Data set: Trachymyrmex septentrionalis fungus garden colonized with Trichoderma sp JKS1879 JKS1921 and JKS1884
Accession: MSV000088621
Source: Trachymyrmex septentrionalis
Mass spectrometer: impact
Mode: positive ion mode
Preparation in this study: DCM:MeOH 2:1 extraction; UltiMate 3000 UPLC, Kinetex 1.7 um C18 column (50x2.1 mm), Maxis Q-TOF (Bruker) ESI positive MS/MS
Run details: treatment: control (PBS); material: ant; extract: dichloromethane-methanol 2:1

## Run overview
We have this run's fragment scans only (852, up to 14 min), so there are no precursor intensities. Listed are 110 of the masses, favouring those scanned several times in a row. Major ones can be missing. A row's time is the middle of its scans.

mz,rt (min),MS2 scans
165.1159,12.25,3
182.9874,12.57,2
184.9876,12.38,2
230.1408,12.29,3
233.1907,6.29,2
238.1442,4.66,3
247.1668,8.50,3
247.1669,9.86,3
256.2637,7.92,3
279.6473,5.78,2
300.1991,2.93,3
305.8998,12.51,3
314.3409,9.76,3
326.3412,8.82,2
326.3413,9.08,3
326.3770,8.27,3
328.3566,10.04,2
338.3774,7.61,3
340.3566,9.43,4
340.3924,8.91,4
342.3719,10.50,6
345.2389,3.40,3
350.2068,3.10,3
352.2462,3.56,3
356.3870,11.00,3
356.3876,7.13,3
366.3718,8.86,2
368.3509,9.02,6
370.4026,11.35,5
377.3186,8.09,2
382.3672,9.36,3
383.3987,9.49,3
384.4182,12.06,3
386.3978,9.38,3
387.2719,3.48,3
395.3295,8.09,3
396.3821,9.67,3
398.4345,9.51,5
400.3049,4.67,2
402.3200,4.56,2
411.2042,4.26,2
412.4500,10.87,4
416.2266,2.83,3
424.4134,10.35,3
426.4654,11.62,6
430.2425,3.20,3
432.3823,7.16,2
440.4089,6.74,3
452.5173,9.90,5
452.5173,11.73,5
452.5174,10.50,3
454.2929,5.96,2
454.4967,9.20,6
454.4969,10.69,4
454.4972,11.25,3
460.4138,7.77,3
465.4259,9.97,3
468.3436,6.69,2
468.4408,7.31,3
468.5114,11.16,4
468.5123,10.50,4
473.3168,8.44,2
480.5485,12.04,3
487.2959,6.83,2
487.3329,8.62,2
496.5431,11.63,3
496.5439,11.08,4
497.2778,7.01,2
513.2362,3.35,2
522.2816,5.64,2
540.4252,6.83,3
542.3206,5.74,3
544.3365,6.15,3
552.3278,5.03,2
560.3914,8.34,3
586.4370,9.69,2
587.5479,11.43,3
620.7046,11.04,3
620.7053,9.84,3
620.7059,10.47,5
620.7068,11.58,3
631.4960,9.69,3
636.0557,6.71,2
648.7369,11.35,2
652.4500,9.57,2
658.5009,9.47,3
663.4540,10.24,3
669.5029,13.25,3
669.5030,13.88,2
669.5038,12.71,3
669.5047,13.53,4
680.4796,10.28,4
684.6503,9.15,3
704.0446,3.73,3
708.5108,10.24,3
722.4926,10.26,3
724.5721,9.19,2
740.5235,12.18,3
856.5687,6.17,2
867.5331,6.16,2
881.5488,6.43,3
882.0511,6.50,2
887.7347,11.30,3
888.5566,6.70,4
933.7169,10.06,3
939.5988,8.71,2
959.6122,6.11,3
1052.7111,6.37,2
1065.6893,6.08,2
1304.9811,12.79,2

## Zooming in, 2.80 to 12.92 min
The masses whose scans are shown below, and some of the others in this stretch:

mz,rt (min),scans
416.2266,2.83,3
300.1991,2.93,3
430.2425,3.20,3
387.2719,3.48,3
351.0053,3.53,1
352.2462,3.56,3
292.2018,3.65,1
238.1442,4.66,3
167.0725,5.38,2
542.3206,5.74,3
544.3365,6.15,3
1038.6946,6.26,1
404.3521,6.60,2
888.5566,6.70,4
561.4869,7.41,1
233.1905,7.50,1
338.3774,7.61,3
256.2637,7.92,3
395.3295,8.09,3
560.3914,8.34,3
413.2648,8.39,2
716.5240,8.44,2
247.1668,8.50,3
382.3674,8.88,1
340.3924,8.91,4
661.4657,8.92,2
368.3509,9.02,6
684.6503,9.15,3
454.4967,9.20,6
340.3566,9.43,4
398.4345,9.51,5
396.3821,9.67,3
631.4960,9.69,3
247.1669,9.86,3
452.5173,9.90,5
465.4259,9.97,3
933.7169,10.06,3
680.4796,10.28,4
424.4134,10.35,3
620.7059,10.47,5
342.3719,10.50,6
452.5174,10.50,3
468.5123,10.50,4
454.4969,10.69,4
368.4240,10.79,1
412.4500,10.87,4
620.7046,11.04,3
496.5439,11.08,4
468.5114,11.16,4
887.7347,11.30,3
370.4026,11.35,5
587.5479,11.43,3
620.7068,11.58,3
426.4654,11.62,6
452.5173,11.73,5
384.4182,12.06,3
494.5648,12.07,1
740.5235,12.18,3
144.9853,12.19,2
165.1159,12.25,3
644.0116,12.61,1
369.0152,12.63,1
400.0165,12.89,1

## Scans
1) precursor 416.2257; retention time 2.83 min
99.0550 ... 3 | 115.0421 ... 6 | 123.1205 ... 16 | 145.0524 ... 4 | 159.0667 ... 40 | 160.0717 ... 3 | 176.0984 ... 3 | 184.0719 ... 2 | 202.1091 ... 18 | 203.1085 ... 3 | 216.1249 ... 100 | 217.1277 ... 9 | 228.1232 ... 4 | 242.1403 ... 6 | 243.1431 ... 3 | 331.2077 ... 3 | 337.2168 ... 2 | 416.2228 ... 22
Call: Ion C20H34NO8+, likely [M+H]+ of C20H33NO8; structure open. (p = 0.96).
Structure candidates for C20H33NO8 [M+H]+, most likely first:
- COC(=O)CCC(=O)OCCN1C(C)(C)CC(OC(=O)CCC(=O)O)CC1(C)C (in silico) (0.17)
- none of these (0.83)

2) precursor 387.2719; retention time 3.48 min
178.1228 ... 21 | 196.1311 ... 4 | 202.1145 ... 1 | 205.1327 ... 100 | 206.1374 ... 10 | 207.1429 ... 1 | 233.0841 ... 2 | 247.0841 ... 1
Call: Fragment formulas: 205.1327 C10H18N2NaO+, 178.1228 C11H16NO+. Ion formula C20H36N4NaO2+; adduct and structure open. (p = 0.98)

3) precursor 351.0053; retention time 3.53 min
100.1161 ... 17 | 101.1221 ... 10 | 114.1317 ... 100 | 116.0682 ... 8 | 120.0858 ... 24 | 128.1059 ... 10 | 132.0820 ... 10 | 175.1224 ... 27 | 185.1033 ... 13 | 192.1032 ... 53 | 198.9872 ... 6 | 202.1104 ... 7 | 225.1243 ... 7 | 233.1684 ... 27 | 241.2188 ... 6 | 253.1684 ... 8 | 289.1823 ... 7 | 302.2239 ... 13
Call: Small ions: 132.0820 C9H10N+. No confident formula. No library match.

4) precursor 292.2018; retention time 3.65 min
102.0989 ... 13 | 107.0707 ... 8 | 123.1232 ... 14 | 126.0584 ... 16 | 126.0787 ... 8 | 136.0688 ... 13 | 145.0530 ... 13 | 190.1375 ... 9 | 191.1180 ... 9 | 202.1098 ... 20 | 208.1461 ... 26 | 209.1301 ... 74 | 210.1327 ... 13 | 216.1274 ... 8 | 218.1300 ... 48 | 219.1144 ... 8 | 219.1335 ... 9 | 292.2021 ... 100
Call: Assigned product ions: 218.1300 C12H16N3O+, 209.1301 C11H17N2O2+, 208.1461 C11H18N3O+, 191.1180 C11H15N2O+. Ion C16H26N3O2+, likely [M+H]+ of C16H25N3O2; structure open. (p = 0.93).
Structure candidates for C16H25N3O2 [M+H]+, most likely first:
- Cc1cc(NC(=O)C(C)(C)C)ncc1NC(=O)C(C)(C)C (0.15)
- Cc1cnc(NC(=O)C(C)(C)C)cc1NC(=O)C(C)(C)C (in silico) (0.04)
- none of these (0.81)

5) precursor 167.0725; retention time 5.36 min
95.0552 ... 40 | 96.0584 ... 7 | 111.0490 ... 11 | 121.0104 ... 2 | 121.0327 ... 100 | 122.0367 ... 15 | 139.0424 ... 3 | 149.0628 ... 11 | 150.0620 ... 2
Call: Ion formula C6H15O3S+; adduct and structure open. This ion alone may not settle the call. (p = 0.91)

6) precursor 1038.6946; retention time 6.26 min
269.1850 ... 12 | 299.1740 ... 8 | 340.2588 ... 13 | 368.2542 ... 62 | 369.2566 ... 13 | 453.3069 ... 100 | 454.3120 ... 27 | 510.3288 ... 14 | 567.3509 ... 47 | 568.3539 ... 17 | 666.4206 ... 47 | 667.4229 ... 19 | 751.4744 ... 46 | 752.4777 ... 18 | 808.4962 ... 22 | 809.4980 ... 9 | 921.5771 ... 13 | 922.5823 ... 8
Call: Fragment formulas: 368.2542 C15H30N9O2+, 340.2588 C14H30N9O+. Ion C50H92N11O12+, likely [M+H]+ of C50H91N11O12; structure open. (p = 0.97).
Structure candidates for C50H91N11O12 [M+H]+, most likely first:
- CCCCCCCC(=O)NC(C)(C)C(=O)NCC(=O)NC(C(=O)NC(C)(C)C(=O)NCC(=O)NCC(=O)NC(C(=O)NC(C)(C)C(=O)NCC(=O)NC(C(=O)NC(CO)CC(C)C)C(C)CC)C(C)C)C(C)C (0.48)
- none of these (0.52)

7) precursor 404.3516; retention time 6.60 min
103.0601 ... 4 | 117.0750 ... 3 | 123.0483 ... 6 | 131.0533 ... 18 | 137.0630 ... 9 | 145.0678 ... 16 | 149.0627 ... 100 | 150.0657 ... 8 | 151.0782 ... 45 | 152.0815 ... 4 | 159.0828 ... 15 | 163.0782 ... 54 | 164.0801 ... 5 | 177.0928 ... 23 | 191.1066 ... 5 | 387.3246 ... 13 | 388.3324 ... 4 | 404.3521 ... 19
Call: Precursor ion composition C26H46NO2+; no structure assigned.

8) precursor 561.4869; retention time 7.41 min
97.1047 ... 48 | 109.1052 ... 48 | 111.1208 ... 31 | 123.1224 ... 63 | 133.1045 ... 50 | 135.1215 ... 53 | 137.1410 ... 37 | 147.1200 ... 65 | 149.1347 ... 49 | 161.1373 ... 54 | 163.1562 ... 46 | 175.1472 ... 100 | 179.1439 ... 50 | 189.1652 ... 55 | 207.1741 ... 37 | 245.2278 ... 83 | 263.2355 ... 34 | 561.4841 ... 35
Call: Assigned product ions: 245.2278 C18H29+, 189.1652 C14H21+, 179.1439 C12H19O+. Ion formula C36H65O4+; adduct and structure open. Some main peaks are unassigned, so the spectrum may be mixed.

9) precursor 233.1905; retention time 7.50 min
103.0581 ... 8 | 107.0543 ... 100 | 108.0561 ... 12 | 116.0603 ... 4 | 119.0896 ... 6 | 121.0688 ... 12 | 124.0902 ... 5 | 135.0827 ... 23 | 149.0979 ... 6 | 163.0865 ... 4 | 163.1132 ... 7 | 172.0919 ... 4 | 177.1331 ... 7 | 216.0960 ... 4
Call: Tentative composition C16H25O+. This spectrum alone may not be enough to confirm it. Some main peaks are unassigned, so the spectrum may be mixed.

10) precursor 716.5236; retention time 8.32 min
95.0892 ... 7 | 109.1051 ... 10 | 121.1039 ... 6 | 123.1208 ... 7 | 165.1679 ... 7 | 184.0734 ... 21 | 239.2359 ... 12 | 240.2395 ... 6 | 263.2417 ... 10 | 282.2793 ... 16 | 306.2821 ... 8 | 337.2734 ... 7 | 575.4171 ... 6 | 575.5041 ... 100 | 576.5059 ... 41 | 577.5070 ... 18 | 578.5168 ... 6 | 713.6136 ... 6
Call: Ion formula C39H75NO8P+; adduct and structure open. This scan alone may not settle the call.

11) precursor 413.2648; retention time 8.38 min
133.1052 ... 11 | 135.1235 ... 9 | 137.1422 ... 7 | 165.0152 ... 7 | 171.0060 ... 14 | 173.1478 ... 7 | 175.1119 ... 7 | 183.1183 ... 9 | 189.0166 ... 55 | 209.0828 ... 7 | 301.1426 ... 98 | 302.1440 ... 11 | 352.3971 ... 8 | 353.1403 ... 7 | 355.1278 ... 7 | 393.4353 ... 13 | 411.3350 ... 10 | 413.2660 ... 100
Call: Formula candidates: C19H42O7P+ 0.20. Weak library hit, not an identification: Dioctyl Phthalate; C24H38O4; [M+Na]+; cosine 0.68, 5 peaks.

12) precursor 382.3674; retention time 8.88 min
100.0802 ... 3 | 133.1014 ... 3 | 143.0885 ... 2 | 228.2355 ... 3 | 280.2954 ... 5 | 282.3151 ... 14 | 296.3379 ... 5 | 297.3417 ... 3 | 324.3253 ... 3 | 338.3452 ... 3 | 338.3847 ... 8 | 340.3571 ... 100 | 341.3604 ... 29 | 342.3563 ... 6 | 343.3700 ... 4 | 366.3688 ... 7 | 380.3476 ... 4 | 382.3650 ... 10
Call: Tentative composition C24H48NO2+.

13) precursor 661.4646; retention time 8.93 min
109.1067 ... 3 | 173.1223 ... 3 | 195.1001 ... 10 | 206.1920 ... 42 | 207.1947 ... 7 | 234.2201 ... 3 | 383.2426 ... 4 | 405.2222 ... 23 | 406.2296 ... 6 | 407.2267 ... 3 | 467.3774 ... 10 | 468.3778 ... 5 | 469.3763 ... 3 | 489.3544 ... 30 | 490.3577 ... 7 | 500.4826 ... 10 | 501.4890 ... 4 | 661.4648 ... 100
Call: Tentative composition C37H66NaO8+. This spectrum alone may not be enough to confirm it.

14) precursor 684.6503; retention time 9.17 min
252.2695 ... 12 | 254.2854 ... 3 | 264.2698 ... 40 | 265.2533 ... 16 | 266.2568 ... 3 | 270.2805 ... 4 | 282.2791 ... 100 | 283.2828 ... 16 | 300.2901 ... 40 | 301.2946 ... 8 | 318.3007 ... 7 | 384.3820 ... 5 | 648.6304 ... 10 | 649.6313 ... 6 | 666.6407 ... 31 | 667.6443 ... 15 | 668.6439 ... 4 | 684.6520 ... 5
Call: Assigned product ions: 666.6407 C42H84NO4+, 265.2533 C18H33O+, 264.2698 C18H34N+. Ion formula C42H86NO5+; adduct and structure open.

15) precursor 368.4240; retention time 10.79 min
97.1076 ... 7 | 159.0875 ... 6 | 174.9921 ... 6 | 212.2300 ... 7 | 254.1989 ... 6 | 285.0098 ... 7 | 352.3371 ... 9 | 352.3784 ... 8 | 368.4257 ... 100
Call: Tentative composition C25H54N+.

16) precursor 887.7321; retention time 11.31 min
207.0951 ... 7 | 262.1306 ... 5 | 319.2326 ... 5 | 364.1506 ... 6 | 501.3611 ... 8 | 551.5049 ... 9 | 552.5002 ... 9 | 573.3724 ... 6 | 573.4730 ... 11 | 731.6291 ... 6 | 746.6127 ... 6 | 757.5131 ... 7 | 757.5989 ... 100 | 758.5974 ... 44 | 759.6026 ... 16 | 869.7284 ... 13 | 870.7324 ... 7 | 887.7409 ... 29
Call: Losses from the precursor: H2O to 869.7284. Tentative composition C55H99O8+.

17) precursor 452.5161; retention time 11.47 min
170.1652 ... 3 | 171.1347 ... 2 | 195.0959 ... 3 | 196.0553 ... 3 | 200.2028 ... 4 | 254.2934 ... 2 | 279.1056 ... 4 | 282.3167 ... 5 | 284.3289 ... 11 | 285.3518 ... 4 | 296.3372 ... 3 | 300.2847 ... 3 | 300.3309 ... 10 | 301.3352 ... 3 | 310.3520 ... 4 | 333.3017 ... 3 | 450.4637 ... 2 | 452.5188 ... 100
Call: Tentative composition C31H66N+. This scan alone may not settle the call.

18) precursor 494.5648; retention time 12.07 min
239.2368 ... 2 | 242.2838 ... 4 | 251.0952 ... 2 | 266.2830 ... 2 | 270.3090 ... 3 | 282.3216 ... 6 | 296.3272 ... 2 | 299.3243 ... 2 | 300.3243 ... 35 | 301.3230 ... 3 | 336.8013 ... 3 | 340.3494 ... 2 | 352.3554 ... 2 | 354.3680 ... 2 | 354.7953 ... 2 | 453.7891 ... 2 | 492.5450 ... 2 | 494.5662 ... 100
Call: Tentative composition C34H72N+. This scan alone may not settle the call.

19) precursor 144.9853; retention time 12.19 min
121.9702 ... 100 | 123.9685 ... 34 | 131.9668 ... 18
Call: Reads as inorganic or metal-containing ion. (p = 0.80)

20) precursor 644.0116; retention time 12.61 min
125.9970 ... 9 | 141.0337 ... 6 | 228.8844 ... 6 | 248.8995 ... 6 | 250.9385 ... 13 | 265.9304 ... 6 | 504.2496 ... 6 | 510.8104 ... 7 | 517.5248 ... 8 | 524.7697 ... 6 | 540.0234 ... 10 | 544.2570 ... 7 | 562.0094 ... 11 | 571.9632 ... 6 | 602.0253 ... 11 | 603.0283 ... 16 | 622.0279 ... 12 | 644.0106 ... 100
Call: Reads as inorganic or metal-containing ion. (p = 0.65)

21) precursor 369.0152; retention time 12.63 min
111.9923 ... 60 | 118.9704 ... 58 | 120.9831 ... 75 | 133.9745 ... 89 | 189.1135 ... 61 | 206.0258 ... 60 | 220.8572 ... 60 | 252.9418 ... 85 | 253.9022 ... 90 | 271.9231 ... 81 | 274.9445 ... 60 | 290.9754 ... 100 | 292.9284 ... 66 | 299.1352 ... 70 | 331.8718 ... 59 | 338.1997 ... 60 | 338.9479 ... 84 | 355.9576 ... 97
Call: Reads as inorganic or metal-containing ion. (p = 0.65)

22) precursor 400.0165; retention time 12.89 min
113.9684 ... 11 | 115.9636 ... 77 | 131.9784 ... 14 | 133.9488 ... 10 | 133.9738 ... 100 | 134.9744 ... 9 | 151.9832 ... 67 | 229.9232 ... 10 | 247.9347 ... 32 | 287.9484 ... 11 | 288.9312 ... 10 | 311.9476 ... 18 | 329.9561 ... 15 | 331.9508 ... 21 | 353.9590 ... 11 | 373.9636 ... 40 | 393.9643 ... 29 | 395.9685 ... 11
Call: Reads as inorganic or metal-containing ion. (p = 0.80)

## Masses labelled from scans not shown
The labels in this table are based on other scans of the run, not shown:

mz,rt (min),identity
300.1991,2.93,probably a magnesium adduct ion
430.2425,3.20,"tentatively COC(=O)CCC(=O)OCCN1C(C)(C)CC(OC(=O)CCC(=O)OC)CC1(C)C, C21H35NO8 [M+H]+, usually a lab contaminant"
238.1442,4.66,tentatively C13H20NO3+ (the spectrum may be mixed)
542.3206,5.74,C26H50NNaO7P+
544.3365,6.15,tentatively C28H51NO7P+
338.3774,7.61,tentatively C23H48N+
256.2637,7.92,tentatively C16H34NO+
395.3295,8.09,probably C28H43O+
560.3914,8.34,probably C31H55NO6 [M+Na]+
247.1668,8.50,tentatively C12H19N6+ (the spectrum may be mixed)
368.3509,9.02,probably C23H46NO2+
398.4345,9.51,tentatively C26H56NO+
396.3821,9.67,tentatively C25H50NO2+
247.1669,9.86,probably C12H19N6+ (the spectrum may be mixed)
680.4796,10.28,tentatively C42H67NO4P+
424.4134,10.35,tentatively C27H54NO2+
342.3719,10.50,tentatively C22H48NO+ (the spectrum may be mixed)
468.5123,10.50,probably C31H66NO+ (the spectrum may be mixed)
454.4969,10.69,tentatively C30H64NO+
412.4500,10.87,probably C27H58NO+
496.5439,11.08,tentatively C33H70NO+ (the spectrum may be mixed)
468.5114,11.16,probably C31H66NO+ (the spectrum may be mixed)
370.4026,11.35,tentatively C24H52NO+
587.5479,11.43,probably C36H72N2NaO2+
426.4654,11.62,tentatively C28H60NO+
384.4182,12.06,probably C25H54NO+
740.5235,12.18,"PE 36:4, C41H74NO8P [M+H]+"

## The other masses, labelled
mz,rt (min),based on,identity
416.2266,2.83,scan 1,probably C20H33NO8 [M+H]+
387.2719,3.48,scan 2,C20H36N4NaO2+
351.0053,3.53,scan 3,not assigned
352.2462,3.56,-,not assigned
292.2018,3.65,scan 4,probably C16H25N3O2 [M+H]+
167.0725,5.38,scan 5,probably C6H15O3S+
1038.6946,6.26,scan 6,probably C50H91N11O12 [M+H]+
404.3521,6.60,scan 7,C26H46NO2+
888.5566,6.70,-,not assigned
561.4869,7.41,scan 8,probably C36H65O4+ (the spectrum may be mixed)
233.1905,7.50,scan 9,tentatively C16H25O+ (the spectrum may be mixed)
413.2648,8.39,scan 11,not assigned
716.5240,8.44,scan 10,probably C39H75NO8P+
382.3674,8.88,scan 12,tentatively C24H48NO2+
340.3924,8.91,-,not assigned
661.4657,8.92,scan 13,tentatively C37H66NaO8+
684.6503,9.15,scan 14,probably C42H86NO5+
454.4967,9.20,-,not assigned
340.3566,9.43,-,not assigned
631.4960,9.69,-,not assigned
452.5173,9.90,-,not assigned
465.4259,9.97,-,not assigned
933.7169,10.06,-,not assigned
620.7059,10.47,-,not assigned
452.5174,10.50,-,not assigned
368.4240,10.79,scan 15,tentatively C25H54N+
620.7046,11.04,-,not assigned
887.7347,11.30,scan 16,tentatively C55H99O8+
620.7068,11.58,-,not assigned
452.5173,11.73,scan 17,tentatively C31H66N+
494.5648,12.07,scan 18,tentatively C34H72N+
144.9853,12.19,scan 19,probably an inorganic or metal-containing ion
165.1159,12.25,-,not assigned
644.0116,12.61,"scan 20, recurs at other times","probably an inorganic or metal-containing ion (perhaps background, or a peak's tail)"
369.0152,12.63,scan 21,probably an inorganic or metal-containing ion
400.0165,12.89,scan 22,probably an inorganic or metal-containing ion